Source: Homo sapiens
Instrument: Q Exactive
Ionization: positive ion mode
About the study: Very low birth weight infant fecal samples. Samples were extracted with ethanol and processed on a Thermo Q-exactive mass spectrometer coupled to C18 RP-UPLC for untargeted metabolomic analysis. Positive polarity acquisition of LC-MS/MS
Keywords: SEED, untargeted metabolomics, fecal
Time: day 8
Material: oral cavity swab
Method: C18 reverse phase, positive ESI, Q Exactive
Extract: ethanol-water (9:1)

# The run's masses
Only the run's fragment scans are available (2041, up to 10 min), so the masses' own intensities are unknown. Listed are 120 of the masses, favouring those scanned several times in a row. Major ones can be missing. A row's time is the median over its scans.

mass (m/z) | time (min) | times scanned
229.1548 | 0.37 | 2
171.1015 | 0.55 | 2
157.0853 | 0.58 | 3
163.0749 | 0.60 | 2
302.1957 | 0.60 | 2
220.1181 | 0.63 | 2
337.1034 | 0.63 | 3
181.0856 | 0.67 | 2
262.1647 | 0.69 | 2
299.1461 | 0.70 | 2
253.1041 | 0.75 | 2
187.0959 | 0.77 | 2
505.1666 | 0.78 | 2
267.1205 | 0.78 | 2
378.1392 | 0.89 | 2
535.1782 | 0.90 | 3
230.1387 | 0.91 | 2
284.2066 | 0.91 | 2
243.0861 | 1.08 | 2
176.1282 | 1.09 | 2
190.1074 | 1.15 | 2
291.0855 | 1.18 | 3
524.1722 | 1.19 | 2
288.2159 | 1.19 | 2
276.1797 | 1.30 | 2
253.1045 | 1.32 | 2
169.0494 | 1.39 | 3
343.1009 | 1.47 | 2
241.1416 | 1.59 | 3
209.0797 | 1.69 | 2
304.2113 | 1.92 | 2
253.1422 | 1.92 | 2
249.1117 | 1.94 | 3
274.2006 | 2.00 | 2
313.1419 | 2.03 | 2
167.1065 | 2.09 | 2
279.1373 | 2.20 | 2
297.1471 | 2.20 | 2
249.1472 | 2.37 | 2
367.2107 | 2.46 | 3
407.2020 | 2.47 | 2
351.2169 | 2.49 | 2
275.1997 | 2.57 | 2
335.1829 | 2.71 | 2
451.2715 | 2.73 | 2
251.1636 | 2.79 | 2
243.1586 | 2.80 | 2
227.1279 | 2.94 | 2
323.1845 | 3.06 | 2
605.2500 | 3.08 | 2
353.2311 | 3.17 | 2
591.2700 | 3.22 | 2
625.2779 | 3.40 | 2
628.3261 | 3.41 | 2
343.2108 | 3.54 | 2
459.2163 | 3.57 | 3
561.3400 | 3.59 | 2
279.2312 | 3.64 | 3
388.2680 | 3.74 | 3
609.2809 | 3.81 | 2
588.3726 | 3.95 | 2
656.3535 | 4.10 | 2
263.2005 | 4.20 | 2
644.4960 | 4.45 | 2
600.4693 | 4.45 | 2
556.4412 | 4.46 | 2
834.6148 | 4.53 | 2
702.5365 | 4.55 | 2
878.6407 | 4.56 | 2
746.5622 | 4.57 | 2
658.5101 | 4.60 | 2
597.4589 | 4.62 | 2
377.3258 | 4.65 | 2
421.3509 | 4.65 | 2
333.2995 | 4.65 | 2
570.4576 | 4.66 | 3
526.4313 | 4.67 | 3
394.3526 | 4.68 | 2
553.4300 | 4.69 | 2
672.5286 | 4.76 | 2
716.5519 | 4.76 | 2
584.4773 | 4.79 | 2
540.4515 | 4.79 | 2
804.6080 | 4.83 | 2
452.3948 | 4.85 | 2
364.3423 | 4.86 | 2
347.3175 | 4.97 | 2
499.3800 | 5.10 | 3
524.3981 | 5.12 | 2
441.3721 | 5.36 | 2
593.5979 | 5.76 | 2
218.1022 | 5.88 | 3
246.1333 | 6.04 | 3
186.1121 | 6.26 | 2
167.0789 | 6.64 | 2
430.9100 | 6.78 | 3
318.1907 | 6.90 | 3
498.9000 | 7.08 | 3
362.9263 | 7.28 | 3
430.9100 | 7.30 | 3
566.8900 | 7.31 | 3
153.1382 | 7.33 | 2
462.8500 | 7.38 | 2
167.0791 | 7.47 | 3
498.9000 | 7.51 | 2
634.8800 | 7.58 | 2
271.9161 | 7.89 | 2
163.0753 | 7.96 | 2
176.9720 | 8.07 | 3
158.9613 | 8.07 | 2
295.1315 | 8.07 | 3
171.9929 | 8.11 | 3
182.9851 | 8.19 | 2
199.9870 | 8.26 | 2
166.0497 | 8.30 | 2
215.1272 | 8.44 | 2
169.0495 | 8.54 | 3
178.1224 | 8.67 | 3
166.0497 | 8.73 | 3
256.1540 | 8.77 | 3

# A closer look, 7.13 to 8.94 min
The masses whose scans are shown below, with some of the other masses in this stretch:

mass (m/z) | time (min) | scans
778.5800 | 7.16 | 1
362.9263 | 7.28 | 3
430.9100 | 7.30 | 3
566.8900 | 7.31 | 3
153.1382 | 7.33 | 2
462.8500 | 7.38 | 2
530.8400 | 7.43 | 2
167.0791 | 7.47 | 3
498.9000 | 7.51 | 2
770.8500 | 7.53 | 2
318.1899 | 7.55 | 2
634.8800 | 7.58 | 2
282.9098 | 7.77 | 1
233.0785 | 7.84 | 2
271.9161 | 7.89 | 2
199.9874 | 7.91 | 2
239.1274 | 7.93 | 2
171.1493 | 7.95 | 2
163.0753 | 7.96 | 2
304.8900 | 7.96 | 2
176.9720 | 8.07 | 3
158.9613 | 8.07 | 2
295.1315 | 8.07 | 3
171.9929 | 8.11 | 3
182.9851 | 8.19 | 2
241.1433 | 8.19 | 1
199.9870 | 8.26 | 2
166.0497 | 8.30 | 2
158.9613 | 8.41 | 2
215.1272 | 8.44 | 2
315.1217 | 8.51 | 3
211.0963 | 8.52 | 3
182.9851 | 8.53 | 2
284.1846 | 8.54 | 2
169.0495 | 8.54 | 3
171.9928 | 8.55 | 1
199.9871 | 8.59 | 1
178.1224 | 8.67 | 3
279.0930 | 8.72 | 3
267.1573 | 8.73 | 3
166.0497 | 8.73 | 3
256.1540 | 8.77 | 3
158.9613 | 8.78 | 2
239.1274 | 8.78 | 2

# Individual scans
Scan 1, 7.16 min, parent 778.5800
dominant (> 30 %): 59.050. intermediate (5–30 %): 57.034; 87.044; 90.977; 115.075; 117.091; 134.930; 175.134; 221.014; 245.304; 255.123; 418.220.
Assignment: Small ions: 87.044 C4H7O2+, 59.050 C3H7O+, 57.034 C3H5O+.

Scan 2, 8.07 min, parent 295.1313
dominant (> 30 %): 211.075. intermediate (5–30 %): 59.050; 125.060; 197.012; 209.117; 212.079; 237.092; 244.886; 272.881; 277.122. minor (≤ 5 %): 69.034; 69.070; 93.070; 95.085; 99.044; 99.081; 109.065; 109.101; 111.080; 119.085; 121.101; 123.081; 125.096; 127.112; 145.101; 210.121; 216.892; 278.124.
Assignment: Precursor loses H2O to 277.122. Formula candidates: C19H19O3+, score 0.79. Under C19H19O3+: peaks explained: 277.122 C19H17O2+, 237.092 C16H13O2+, 211.075 C14H11O2+, 125.060 C7H9O2+, 93.070 C7H9+, 59.050 C3H7O+.

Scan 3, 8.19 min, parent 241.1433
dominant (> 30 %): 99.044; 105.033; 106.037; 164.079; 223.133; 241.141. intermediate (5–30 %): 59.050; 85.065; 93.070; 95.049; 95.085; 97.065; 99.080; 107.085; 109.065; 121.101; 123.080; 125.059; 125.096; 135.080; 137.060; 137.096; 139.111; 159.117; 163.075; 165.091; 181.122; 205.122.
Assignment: Precursor loses H2O to 223.133, 2 H2O to 205.122, C2H4O2 to 181.122, C6H10O4 to 95.085. Small ions: 107.085 C8H11+, 95.085 C7H11+, 93.070 C7H9+, 59.050 C3H7O+.

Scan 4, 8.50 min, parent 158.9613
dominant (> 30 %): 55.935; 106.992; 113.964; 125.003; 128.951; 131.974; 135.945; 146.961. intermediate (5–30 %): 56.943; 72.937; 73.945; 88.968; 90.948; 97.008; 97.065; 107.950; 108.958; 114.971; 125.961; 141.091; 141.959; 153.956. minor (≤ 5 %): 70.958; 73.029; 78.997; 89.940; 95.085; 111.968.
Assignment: Reads as salt cluster ion. (p = 0.80)

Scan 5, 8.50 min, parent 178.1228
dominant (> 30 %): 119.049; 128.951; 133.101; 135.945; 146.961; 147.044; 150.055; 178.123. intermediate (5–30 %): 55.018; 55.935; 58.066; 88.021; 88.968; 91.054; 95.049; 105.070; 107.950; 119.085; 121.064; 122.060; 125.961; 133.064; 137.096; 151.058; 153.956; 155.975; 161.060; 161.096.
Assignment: C11H16NO+; most likely C11H15NO as [M+H]+. No structure assigned. Much of the strong signal is not assigned to this ion.

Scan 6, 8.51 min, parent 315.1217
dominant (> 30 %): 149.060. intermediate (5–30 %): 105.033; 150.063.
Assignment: Likely Diethylene glycol dibenzoate, O=C(OCCOCCOC(=O)c1ccccc1)c1ccccc1 (C18H18O5, [M+H]+). (p = 0.84).
Fragment ions: 105.033 = C7H5O+ benzoyl; 149.060 = C9H9O2+
Ranked candidates for C18H18O5 [M+H]+: 0.84 Diethylene glycol dibenzoate, O=C(OCCOCCOC(=O)c1ccccc1)c1ccccc1; 0.16 not listed

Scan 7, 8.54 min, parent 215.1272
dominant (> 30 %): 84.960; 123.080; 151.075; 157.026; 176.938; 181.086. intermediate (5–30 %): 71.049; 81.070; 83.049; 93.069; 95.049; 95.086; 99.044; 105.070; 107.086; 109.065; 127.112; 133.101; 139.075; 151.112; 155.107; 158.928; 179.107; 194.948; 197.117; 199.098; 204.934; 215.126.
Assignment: Best ion formula, uncertain: C11H19O4+. Another ion of the same compound would help confirm this. (p = 0.74).
Fragment ions: 71.049 = C4H7O+; 81.070 = C6H9+; 83.049 = C5H7O+; 93.069 = C7H9+; 95.049 = C6H7O+; 95.086 = C7H11+; 99.044 = C5H7O2+; 105.070 = C8H9+; 107.086 = C8H11+; 109.065 = C7H9O+; 127.112 = C8H15O+ (C3H4O3 lost); 133.101 = C10H13+; 139.075 = C8H11O2+ (C3H8O2 lost); 151.075 = C9H11O2+; 151.112 = C10H15O+ (CH2O2 + H2O lost); 155.107 = C9H15O2+ (C2H4O2 lost); 179.107 = C11H15O2+ (2 H2O lost); 181.086 = C10H13O3+; 197.117 = C11H17O3+ (H2O lost); 199.098 = C10H15O4+ (CH4 lost); 215.126 = C11H19O4+ (precursor)

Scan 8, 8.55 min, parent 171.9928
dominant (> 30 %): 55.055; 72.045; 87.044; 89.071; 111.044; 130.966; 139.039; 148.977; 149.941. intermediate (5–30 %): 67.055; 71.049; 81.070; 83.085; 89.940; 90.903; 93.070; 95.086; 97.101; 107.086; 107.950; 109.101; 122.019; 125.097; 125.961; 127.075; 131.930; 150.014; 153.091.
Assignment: Reads as iron adduct ion (FeC4H8N2O2+). This scan alone may not settle the call. (p = 0.92)

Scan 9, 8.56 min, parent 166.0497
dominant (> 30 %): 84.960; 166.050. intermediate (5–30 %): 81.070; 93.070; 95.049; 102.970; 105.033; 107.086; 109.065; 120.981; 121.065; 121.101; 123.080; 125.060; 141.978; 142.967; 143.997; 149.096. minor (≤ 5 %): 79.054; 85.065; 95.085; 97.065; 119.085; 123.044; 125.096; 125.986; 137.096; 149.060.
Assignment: Best ion formula, uncertain: C8H8NO3+. This spectrum alone may not be enough to confirm it. Much of the strong signal is not assigned to this ion.

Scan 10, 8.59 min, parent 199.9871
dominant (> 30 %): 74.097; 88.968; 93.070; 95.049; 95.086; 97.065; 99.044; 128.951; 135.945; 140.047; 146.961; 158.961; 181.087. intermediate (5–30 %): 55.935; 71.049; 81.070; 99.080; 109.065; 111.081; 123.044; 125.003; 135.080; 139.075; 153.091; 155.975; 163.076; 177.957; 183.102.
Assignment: Reads as iron adduct ion (FeC5H8N2O3+). (p = 0.95)

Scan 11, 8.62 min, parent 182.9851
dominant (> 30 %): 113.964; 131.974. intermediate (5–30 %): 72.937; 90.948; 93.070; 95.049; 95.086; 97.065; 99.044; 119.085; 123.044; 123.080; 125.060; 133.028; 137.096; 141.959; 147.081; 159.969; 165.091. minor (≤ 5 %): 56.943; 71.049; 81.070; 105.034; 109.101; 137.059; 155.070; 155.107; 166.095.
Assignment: Reads as iron adduct ion (FeC5H7N2O2+). (p = 0.93)

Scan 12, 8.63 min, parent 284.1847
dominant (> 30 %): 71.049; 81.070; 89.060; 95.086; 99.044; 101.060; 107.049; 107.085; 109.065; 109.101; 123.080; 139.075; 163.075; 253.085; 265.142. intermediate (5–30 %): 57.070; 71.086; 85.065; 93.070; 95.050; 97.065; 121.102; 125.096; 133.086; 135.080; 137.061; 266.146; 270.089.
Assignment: Best ion formula, uncertain: C15H26NO4+. (p = 0.79).
Fragment ions: 57.070 = C4H9+; 71.049 = C4H7O+; 71.086 = C5H11+; 81.070 = C6H9+; 85.065 = C5H9O+; 93.070 = C7H9+; 95.050 = C6H7O+; 95.086 = C7H11+; 97.065 = C6H9O+; 99.044 = C5H7O2+; 101.060 = C5H9O2+; 107.049 = C7H7O+; 107.085 = C8H11+; 109.065 = C7H9O+; 109.101 = C8H13+; 135.080 = C9H11O+; 137.061 = C8H9O2+; 139.075 = C8H11O2+

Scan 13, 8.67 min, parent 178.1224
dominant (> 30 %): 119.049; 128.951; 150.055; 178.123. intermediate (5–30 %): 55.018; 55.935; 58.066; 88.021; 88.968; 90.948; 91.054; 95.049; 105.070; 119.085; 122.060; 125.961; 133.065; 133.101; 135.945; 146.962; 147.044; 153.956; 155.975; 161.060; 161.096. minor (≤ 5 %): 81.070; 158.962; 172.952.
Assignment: C11H16NO+; most likely C11H15NO as [M+H]+. No structure assigned.

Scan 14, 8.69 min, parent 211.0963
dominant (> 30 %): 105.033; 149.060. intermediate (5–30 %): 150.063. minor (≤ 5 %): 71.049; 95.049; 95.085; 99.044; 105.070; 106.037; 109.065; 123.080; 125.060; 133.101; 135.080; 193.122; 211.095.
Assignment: [M+H]+ of C11H14O4; a weak lead is 2-(2-Hydroxyethoxy)ethyl benzoate, O=C(OCCOCCO)c1ccccc1 or something close to it. (p = 0.52). Likely class: Benzene and substituted derivatives.
Fragment ions: 99.044 = C5H7O2+; 105.033 = C7H5O+; 149.060 = C9H9O2+ (C2H6O2 lost); 211.095 = C11H15O4+ (precursor)
Ranked candidates for C11H14O4 [M+H]+: 0.45 2-(2-Hydroxyethoxy)ethyl benzoate, O=C(OCCOCCO)c1ccccc1; 0.55 not listed

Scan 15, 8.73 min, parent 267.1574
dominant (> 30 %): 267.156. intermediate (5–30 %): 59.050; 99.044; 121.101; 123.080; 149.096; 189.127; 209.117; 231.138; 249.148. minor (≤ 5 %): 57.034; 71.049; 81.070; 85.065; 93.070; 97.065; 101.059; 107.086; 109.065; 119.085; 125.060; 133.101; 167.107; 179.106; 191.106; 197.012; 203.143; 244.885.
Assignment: Precursor loses H2O to 249.148, CH2O2 + H2O to 203.143. Formula candidates: C15H23O4+, score 0.89. Under C15H23O4+: fragment formulas: 249.148 C15H21O3+, 231.138 C15H19O2+, 209.117 C12H17O3+, 203.143 C14H19O+, 191.106 C12H15O2+, 189.127 C13H17O+, 179.106 C11H15O2+, 167.107 C10H15O2+, 149.096 C10H13O+, 133.101 C10H13+, 125.060 C7H9O2+, 119.085 C9H11+, 109.065 C7H9O+, 107.086 C8H11+, 101.059 C5H9O2+, 99.044 C5H7O2+, 97.065 C6H9O+, 93.070 C7H9+, 85.065 C5H9O+, 81.070 C6H9+, 71.049 C4H7O+, 59.050 C3H7O+, 57.034 C3H5O+. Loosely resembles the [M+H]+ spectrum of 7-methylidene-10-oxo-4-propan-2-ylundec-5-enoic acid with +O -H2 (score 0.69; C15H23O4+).

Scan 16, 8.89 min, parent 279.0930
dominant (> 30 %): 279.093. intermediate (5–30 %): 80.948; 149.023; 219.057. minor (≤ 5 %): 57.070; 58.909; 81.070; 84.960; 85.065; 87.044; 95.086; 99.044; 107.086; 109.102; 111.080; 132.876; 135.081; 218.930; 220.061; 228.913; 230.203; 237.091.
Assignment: Ion formula C18H16OP+; adduct and structure open.

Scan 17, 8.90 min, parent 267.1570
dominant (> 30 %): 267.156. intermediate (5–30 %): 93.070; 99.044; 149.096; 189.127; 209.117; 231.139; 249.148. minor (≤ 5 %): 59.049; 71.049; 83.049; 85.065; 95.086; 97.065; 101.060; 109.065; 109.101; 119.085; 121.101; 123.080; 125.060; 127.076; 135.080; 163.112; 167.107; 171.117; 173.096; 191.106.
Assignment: Precursor loses H2O to 249.148. Formula candidates: C15H23O4+, score 0.84. Under C15H23O4+: peaks explained: 249.148 C15H21O3+, 231.139 C15H19O2+, 209.117 C12H17O3+, 191.106 C12H15O2+, 189.127 C13H17O+, 173.096 C12H13O+, 171.117 C13H15+, 167.107 C10H15O2+, 163.112 C11H15O+, 149.096 C10H13O+, 135.080 C9H11O+, 127.076 C7H11O2+, 125.060 C7H9O2+, 119.085 C9H11+, 109.101 C8H13+, 109.065 C7H9O+, 101.060 C5H9O2+, 99.044 C5H7O2+, 97.065 C6H9O+, 95.086 C7H11+, 93.070 C7H9+, 85.065 C5H9O+, 83.049 C5H7O+, 71.049 C4H7O+, 59.049 C3H7O+. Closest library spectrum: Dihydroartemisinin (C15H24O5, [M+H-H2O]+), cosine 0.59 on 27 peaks; too weak to name it.

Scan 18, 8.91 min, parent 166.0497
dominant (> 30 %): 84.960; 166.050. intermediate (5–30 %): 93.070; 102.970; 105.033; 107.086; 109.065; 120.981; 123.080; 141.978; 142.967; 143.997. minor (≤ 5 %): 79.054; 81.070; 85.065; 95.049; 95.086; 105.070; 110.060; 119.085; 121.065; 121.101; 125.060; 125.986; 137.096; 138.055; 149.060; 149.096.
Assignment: Best ion formula, uncertain: C8H8NO3+. This spectrum alone may not be enough to confirm it. Much of the strong signal is not assigned to this ion.

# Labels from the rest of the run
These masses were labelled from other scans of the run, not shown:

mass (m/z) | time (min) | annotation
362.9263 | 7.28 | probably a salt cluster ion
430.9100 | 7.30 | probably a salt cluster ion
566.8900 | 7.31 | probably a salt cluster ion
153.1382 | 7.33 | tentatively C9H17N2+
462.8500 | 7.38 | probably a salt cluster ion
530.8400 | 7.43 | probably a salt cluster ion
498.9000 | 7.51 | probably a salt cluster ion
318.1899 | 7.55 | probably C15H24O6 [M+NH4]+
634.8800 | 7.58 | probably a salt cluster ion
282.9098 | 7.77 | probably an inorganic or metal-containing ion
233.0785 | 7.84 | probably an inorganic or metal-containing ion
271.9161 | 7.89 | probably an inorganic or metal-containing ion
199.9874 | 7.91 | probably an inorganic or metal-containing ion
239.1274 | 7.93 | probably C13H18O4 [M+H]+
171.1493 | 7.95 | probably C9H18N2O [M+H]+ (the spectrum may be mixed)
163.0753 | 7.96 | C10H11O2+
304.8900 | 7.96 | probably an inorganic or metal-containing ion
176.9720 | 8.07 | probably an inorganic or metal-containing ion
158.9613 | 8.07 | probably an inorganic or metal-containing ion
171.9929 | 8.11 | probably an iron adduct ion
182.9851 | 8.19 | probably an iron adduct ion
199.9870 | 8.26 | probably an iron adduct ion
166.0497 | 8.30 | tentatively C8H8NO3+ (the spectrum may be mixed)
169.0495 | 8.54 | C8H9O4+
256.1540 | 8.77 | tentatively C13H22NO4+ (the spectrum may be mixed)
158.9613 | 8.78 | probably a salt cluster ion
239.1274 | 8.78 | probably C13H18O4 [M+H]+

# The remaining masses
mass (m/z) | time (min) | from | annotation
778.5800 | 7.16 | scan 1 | not assigned
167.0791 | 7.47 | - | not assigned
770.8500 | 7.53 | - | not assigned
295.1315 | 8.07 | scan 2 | not assigned
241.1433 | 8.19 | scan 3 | not assigned
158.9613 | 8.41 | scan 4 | probably a salt cluster ion
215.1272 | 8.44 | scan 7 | tentatively C11H19O4+
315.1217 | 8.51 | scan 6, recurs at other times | likely Diethylene glycol dibenzoate, C18H18O5 [M+H]+, usually a lab contaminant (perhaps background, or a peak's tail)
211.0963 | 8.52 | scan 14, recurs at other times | tentatively 2-(2-Hydroxyethoxy)ethyl benzoate or an isomer, C11H14O4 [M+H]+, usually a lab contaminant (perhaps background, or a peak's tail)
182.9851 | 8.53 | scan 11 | probably an iron adduct ion
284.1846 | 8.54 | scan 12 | tentatively C15H26NO4+
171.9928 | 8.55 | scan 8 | probably an iron adduct ion
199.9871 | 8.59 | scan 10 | probably an iron adduct ion
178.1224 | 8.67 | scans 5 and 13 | probably C11H15NO [M+H]+ (the spectrum may be mixed)
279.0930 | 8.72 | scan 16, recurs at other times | probably C18H16OP+ (perhaps background, or a peak's tail)
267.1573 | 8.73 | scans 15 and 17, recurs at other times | not assigned (perhaps background, or a peak's tail)
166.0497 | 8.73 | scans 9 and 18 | tentatively C8H8NO3+ (the spectrum may be mixed)